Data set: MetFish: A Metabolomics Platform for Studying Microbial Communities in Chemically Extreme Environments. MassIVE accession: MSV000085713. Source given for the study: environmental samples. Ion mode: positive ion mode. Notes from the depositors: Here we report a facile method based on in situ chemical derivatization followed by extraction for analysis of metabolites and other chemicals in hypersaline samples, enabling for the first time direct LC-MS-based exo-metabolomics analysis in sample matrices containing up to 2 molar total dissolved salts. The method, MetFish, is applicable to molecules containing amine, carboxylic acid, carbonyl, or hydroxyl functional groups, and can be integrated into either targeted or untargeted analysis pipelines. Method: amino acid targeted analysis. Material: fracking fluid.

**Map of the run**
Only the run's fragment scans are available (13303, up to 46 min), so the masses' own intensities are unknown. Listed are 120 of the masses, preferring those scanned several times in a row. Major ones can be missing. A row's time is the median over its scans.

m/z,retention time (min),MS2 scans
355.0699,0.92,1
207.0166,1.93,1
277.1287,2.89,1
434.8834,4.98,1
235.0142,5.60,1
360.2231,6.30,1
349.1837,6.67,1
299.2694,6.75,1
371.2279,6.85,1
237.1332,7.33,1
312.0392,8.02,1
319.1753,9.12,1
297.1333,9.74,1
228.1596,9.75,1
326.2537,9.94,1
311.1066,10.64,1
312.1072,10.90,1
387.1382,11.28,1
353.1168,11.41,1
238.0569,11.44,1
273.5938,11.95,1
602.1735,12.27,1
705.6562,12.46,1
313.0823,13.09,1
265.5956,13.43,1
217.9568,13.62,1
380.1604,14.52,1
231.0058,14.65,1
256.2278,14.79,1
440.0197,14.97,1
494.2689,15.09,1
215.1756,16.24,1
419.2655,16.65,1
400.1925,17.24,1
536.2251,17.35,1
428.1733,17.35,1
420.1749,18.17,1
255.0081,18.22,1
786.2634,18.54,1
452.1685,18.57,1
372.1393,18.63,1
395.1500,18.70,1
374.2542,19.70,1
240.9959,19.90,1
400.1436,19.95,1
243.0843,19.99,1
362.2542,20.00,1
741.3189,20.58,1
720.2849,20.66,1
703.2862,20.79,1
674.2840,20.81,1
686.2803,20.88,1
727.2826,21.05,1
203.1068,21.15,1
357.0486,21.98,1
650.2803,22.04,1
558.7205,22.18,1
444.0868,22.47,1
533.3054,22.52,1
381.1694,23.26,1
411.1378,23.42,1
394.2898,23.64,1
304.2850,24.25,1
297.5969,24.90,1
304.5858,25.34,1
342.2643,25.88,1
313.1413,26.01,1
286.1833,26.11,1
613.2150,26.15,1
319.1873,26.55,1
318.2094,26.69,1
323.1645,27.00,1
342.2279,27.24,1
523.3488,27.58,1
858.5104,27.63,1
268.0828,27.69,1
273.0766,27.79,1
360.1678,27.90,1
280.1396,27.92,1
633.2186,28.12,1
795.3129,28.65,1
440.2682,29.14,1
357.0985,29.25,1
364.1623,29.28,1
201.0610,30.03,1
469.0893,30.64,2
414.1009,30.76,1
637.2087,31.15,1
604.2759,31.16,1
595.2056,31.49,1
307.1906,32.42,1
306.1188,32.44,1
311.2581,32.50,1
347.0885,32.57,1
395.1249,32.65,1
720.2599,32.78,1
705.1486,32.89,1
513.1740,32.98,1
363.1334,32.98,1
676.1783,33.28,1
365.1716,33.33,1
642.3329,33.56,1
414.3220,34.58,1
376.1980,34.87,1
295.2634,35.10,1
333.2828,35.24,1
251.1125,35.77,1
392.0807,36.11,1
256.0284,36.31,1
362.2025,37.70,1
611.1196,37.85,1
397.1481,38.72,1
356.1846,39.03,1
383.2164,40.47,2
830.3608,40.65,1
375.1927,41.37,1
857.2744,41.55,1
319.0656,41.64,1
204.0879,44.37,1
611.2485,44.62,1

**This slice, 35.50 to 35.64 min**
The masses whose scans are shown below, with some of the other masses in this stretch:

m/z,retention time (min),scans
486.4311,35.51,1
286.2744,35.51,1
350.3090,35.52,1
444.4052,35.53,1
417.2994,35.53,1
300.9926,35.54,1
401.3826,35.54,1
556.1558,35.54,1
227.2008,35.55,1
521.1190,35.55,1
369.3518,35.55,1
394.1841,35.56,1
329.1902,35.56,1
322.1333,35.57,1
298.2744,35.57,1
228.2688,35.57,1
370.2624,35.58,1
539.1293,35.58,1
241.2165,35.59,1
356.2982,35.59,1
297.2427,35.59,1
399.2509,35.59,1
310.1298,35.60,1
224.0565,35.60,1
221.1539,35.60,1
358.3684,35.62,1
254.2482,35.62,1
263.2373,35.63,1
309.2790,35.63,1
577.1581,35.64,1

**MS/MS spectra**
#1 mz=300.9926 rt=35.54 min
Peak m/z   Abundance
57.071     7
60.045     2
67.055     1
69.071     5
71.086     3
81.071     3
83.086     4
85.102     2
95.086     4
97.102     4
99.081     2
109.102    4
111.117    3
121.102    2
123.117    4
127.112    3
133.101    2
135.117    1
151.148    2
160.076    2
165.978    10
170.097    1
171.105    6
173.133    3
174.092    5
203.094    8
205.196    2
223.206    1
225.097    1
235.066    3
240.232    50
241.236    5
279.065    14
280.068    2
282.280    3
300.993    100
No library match. Formula: undetermined. Low-mass fragments fit 97.102 C7H13+, 95.086 C7H11+, 83.086 C6H11+, 81.071 C6H9+, 71.086 C5H11+, 69.071 C5H9+, 57.071 C4H9+.

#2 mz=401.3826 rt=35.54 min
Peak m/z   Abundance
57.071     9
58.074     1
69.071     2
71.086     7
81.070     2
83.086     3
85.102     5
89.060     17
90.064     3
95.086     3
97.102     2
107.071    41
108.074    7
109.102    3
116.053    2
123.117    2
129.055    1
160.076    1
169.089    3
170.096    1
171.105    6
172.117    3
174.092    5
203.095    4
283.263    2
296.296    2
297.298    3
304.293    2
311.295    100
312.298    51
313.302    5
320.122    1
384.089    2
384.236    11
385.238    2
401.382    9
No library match. Formula: undetermined. Low-mass fragments fit 107.071 C4H11O3+, 89.060 C4H9O2+, 71.086 C5H11+, 57.071 C4H9+.

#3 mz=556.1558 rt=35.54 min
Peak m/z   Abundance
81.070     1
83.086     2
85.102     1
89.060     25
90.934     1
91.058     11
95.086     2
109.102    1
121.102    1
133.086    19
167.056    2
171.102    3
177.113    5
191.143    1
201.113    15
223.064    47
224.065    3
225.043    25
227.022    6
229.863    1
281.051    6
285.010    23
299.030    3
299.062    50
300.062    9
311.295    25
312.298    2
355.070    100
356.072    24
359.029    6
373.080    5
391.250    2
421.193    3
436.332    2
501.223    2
Reads as siloxane background ion. Estimated probability 0.95.

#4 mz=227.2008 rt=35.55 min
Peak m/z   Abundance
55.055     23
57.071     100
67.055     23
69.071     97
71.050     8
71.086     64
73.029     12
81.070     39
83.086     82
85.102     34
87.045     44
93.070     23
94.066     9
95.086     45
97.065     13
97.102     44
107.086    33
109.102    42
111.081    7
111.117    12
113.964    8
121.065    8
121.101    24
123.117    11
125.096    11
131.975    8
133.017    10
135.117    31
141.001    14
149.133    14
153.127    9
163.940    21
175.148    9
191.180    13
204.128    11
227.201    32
C14H27O2+; most likely C14H26O2 as [M+H]+. No structure assigned. Estimated probability 0.96.
Peaks:
55.055 C4H7+
57.071 C4H9+
67.055 C5H7+
69.071 C5H9+
71.050 C4H7O+
71.086 C5H11+
73.029 C3H5O2+
81.070 C6H9+
83.086 C6H11+
85.102 C6H13+
87.045 C4H7O2+
93.070 C7H9+
95.086 C7H11+
97.065 C6H9O+
97.102 C7H13+
107.086 C8H11+
109.102 C8H13+
111.081 C7H11O+
111.117 C8H15+
121.101 C9H13+
123.117 C9H15+
125.096 C8H13O+
149.133 C11H17+
153.127 C10H17O+ loss of C4H10O
175.148 C13H19+
191.180 C14H23+ loss of 2 H2O
227.201 precursor

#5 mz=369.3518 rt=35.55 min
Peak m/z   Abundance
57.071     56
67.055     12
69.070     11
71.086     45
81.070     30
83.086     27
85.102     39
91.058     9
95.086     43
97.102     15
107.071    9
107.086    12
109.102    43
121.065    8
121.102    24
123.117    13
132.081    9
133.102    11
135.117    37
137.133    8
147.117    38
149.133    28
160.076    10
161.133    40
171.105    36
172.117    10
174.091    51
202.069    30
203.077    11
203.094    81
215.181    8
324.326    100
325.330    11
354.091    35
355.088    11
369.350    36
Composition C27H45+; not identified further. Estimated probability 0.92. Class: Steroids and steroid derivatives.
Peaks:
57.071 C4H9+
67.055 C5H7+
69.070 C5H9+
71.086 C5H11+
81.070 C6H9+
83.086 C6H11+
85.102 C6H13+
95.086 C7H11+
97.102 C7H13+
107.086 C8H11+
109.102 C8H13+
121.102 C9H13+
123.117 C9H15+
133.102 C10H13+
135.117 C10H15+
137.133 C10H17+
147.117 C11H15+
149.133 C11H17+
161.133 C12H17+
215.181 C16H23+
369.350 precursor

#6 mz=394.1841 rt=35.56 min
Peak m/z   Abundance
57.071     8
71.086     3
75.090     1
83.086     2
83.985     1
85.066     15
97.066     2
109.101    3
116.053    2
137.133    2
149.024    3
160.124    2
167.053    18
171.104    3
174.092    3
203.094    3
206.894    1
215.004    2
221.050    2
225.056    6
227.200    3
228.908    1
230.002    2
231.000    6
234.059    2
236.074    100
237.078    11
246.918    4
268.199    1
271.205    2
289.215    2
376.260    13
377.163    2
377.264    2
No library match. Formula: undetermined. Low-mass fragments fit 85.066 C5H9O+, 57.071 C4H9+.

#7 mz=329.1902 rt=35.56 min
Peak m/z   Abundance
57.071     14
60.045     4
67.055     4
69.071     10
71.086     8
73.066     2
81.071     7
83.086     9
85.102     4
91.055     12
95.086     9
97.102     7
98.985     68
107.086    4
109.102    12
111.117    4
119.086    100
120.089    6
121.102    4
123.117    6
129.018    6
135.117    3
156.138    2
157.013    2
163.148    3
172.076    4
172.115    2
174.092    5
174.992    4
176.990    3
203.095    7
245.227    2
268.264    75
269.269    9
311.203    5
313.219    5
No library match. Formula: undetermined. Low-mass fragments fit 123.117 C9H15+, 119.086 C9H11+, 109.102 C8H13+, 97.102 C7H13+, 95.086 C7H11+, 91.055 C7H7+, 83.086 C6H11+, 81.071 C6H9+, 71.086 C5H11+, 69.071 C5H9+, 57.071 C4H9+.

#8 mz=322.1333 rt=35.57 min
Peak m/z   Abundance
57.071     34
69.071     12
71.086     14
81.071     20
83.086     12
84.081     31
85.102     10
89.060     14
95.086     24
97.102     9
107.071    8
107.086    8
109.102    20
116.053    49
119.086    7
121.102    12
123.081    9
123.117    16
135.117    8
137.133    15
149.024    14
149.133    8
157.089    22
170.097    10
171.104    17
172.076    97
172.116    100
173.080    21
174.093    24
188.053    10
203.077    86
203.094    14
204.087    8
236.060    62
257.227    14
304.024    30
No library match. Formula: undetermined. Low-mass fragments fit 137.133 C10H17+, 135.117 C10H15+, 123.117 C9H15+, 123.081 C8H11O+, 121.102 C9H13+, 119.086 C9H11+, 109.102 C8H13+, 107.086 C8H11+, 107.071 C4H11O3+, 97.102 C7H13+, 95.086 C7H11+, 89.060 C4H9O2+, 85.102 C6H13+, 84.081 C5H10N+, 83.086 C6H11+, 81.071 C6H9+, 71.086 C5H11+, 69.071 C5H9+, 57.071 C4H9+.

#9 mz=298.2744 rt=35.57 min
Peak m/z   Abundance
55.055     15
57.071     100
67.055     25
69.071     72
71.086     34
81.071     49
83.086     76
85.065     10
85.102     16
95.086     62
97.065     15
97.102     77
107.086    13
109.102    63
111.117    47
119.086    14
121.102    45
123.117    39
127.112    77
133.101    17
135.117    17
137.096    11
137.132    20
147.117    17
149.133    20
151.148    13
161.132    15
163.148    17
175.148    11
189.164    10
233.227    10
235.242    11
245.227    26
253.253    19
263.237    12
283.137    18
Composition C18H36NO2+; not identified further. Estimated probability 1.00.
Peaks:
55.055 C4H7+
57.071 C4H9+
67.055 C5H7+
69.071 C5H9+
71.086 C5H11+
81.071 C6H9+
83.086 C6H11+
85.065 C5H9O+
85.102 C6H13+
95.086 C7H11+
97.065 C6H9O+
97.102 C7H13+
107.086 C8H11+
109.102 C8H13+
111.117 C8H15+
119.086 C9H11+
121.102 C9H13+
123.117 C9H15+
127.112 C8H15O+
133.101 C10H13+
135.117 C10H15+
137.096 C9H13O+
137.132 C10H17+
147.117 C11H15+
149.133 C11H17+
151.148 C11H19+
161.132 C12H17+
163.148 C12H19+
233.227 C17H29+
245.227 C18H29+ loss of 2 H2O + NH3
253.253 C17H33O+ loss of CH3NO
263.237 C18H31O+ loss of H2O + NH3

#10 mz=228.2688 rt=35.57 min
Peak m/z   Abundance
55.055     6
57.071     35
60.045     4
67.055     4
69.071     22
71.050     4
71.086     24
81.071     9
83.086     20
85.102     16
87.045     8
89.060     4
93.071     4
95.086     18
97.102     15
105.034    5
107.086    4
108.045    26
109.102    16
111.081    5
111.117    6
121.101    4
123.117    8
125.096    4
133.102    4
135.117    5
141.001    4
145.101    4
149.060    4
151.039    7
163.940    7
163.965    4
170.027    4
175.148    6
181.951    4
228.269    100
Composition C15H34N+; not identified further.

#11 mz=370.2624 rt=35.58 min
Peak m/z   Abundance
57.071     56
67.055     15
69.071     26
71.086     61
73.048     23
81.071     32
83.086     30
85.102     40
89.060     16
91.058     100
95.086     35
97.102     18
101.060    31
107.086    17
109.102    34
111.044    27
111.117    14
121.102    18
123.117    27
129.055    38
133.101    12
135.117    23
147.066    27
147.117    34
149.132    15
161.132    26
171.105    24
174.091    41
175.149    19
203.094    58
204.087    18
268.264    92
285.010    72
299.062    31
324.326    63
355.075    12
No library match. Formula: undetermined. Low-mass fragments fit 147.117 C11H15+, 135.117 C10H15+, 123.117 C9H15+, 121.102 C9H13+, 111.117 C8H15+, 111.044 C6H7O2+, 109.102 C8H13+, 107.086 C8H11+, 101.060 C5H9O2+, 97.102 C7H13+, 95.086 C7H11+, 89.060 C4H9O2+, 85.102 C6H13+, 83.086 C6H11+, 81.071 C6H9+, 71.086 C5H11+, 69.071 C5H9+, 67.055 C5H7+, 57.071 C4H9+.

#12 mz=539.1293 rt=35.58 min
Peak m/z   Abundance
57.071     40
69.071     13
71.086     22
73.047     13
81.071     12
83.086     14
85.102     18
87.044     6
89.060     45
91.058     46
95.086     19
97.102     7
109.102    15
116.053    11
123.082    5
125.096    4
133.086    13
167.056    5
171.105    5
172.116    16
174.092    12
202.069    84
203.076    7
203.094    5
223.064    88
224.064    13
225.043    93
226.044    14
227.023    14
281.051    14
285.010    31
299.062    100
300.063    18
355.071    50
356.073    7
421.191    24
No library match. Formula: undetermined. Low-mass fragments fit 109.102 C8H13+, 97.102 C7H13+, 95.086 C7H11+, 89.060 C4H9O2+, 87.044 C4H7O2+, 85.102 C6H13+, 83.086 C6H11+, 81.071 C6H9+, 71.086 C5H11+, 69.071 C5H9+, 57.071 C4H9+.

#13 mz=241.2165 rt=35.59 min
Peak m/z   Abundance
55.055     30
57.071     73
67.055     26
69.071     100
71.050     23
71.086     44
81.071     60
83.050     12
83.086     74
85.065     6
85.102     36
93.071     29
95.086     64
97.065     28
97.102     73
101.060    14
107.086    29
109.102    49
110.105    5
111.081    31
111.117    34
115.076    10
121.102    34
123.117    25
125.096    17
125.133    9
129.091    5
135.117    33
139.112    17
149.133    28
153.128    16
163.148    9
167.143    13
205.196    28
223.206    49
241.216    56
Level 3: related to the [M+H-H2O]+ ion of 16-hydroxypalmitic acid, O=C(O)CCCCCCCCCCCCCCCO, with -CH2 (-14.0157 Da). That gives C15H29O2+.
Peaks:
55.055 C4H7+
57.071 C4H9+
67.055 C5H7+
69.071 C5H9+
71.050 C4H7O+
71.086 C5H11+
81.071 C6H9+
83.050 C5H7O+
83.086 C6H11+
85.065 C5H9O+
85.102 C6H13+
93.071 C7H9+
95.086 C7H11+
97.065 C6H9O+
97.102 C7H13+
101.060 C5H9O2+
107.086 C8H11+
109.102 C8H13+
111.081 C7H11O+
111.117 C8H15+
115.076 C6H11O2+
121.102 C9H13+
123.117 C9H15+
125.096 C8H13O+
129.091 C7H13O2+
139.112 C9H15O+
153.128 C10H17O+ loss of C5H12O
163.148 C12H19+
167.143 C11H19O+ loss of C4H10O
205.196 C15H25+ loss of 2 H2O
223.206 C15H27O+ loss of H2O
241.216 precursor

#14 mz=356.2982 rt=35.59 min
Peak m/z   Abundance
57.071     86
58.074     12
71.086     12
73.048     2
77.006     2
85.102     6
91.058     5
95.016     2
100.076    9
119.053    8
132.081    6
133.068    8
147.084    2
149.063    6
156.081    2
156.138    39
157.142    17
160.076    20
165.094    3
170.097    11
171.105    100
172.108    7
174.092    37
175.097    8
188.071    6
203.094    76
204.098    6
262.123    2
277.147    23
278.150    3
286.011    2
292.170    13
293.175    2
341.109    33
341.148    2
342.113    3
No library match. Formula: undetermined. Low-mass fragments fit 132.081 C9H10N+, 100.076 C5H10NO+, 85.102 C6H13+, 71.086 C5H11+, 57.071 C4H9+.

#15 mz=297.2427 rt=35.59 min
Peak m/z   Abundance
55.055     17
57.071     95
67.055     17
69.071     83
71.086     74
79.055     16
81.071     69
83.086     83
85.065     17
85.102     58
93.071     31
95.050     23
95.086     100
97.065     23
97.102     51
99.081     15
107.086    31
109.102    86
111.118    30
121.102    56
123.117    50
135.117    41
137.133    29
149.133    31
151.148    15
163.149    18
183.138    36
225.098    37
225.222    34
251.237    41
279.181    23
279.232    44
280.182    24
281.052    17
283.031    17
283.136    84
Composition C18H33O3+; not identified further. Estimated probability 0.99.
Peaks:
55.055 C4H7+
57.071 C4H9+
67.055 C5H7+
69.071 C5H9+
71.086 C5H11+
79.055 C6H7+
81.071 C6H9+
83.086 C6H11+
85.065 C5H9O+
85.102 C6H13+
93.071 C7H9+
95.050 C6H7O+
95.086 C7H11+
97.065 C6H9O+
97.102 C7H13+
99.081 C6H11O+
107.086 C8H11+
109.102 C8H13+
111.118 C8H15+
121.102 C9H13+
123.117 C9H15+
135.117 C10H15+
137.133 C10H17+
149.133 C11H17+
151.148 C11H19+
163.149 C12H19+
183.138 C11H19O2+
225.222 C15H29O+ loss of C3H4O2
251.237 C17H31O+ loss of CH2O2
279.232 C18H31O2+ loss of H2O

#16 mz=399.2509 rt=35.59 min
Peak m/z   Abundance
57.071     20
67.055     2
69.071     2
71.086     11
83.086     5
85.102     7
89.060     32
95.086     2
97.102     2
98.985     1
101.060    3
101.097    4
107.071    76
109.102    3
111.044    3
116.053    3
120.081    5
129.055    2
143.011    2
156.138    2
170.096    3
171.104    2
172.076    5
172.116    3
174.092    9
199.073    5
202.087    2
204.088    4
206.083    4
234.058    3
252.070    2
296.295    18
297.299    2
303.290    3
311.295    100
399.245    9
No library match. Formula: undetermined. Low-mass fragments fit 107.071 C4H11O3+, 89.060 C4H9O2+, 85.102 C6H13+, 83.086 C6H11+, 71.086 C5H11+, 57.071 C4H9+.

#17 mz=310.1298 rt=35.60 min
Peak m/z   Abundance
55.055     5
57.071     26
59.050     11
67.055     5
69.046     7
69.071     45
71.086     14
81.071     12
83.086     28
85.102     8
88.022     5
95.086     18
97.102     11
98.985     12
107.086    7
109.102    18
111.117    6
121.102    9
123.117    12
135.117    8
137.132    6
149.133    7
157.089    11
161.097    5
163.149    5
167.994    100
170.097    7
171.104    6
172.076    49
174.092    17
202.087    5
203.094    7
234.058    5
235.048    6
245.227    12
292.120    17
C16H24NOS2+; most likely C16H23NOS2 as [M+H]+. No structure assigned. Estimated probability 0.73. Class: Benzothiazoles. This scan alone may not settle the call.
Peaks:
55.055 C4H7+
57.071 C4H9+
59.050 C3H7O+
67.055 C5H7+
69.071 C5H9+
71.086 C5H11+
81.071 C6H9+
83.086 C6H11+
85.102 C6H13+
88.022 C3H6NS+
95.086 C7H11+
97.102 C7H13+
107.086 C8H11+
109.102 C8H13+
111.117 C8H15+
121.102 C9H13+
123.117 C9H15+
135.117 C10H15+
137.132 C10H17+
149.133 C11H17+
157.089 C11H11N+•
161.097 C11H13O+
163.149 C12H19+
167.994 C7H6NS2+
172.076 C11H10NO+
292.120 C16H22NS2+ loss of H2O

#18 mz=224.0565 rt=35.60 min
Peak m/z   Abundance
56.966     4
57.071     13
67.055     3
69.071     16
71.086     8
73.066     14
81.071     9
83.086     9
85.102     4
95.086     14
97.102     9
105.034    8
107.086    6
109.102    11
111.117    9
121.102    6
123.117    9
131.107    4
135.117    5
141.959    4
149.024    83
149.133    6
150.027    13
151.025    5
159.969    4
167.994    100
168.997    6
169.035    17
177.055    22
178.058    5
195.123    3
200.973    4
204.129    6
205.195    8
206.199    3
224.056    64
Tentative composition C11H14NS2+. The call may need more than this one scan.

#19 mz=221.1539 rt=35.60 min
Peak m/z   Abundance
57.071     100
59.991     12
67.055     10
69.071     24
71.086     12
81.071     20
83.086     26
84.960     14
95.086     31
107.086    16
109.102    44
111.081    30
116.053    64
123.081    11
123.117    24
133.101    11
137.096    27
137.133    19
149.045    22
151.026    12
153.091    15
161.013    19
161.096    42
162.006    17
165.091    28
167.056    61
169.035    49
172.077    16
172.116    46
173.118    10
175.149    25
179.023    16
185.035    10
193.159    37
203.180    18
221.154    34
Composition C14H21O2+; not identified further. Estimated probability 0.98.
Structure candidates for C14H20O2 [M+H]+, most likely first:
3,5-Di-tert-butyl-o-benzoquinone, CC(C)(C)C1=CC(=O)C(=O)C(C(C)(C)C)=C1 20%
2,5-dimethyl-5-(3-methyl-2H-pyran-6-yl)hex-2-enal, CC(C=O)=CCC(C)(C)C1=CC=C(C)CO1 4%
none of these 76%
Peaks:
57.071 C4H9+
67.055 C5H7+
69.071 C5H9+
71.086 C5H11+
81.071 C6H9+
83.086 C6H11+
95.086 C7H11+
107.086 C8H11+
109.102 C8H13+
111.081 C7H11O+
123.081 C8H11O+ loss of C6H10O
123.117 C9H15+ loss of C5H6O2
133.101 C10H13+ loss of C4H8O2
137.096 C9H13O+ loss of C5H8O
137.133 C10H17+ loss of C4H4O2
153.091 C9H13O2+ loss of C5H8
161.096 C11H13O+ loss of C3H8O
165.091 C10H13O2+ loss of C4H8
175.149 C13H19+ loss of CH2O2
193.159 C13H21O+ loss of CO
221.154 precursor

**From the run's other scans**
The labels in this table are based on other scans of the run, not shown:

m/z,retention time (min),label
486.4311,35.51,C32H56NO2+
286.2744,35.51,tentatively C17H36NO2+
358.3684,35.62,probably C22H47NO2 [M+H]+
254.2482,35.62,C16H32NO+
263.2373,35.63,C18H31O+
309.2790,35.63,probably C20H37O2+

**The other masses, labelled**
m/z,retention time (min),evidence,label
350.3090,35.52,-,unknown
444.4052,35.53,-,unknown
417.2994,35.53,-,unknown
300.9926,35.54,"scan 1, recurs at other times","unknown (perhaps background, or a peak's tail)"
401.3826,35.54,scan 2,unknown
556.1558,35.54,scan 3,probably a siloxane background ion
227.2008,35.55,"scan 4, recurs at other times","probably C14H26O2 [M+H]+ (perhaps background, or a peak's tail)"
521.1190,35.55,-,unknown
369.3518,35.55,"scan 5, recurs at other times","C27H45+ (perhaps background, or a peak's tail)"
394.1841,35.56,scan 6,unknown
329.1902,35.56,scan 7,unknown
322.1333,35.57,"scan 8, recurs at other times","unknown (perhaps background, or a peak's tail)"
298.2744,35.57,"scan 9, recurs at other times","C18H36NO2+ (perhaps background, or a peak's tail)"
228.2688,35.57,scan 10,probably C15H34N+
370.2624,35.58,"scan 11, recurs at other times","unknown (perhaps background, or a peak's tail)"
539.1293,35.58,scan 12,unknown
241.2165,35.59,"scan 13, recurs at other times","C15H29O2+ (perhaps background, or a peak's tail)"
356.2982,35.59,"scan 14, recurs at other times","unknown (perhaps background, or a peak's tail)"
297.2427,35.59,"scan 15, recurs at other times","C18H33O3+ (perhaps background, or a peak's tail)"
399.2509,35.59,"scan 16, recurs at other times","unknown (perhaps background, or a peak's tail)"
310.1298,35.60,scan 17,probably C16H23NOS2 [M+H]+
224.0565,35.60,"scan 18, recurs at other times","tentatively C11H14NS2+ (perhaps background, or a peak's tail)"
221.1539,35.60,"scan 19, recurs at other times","C14H21O2+ (perhaps background, or a peak's tail)"
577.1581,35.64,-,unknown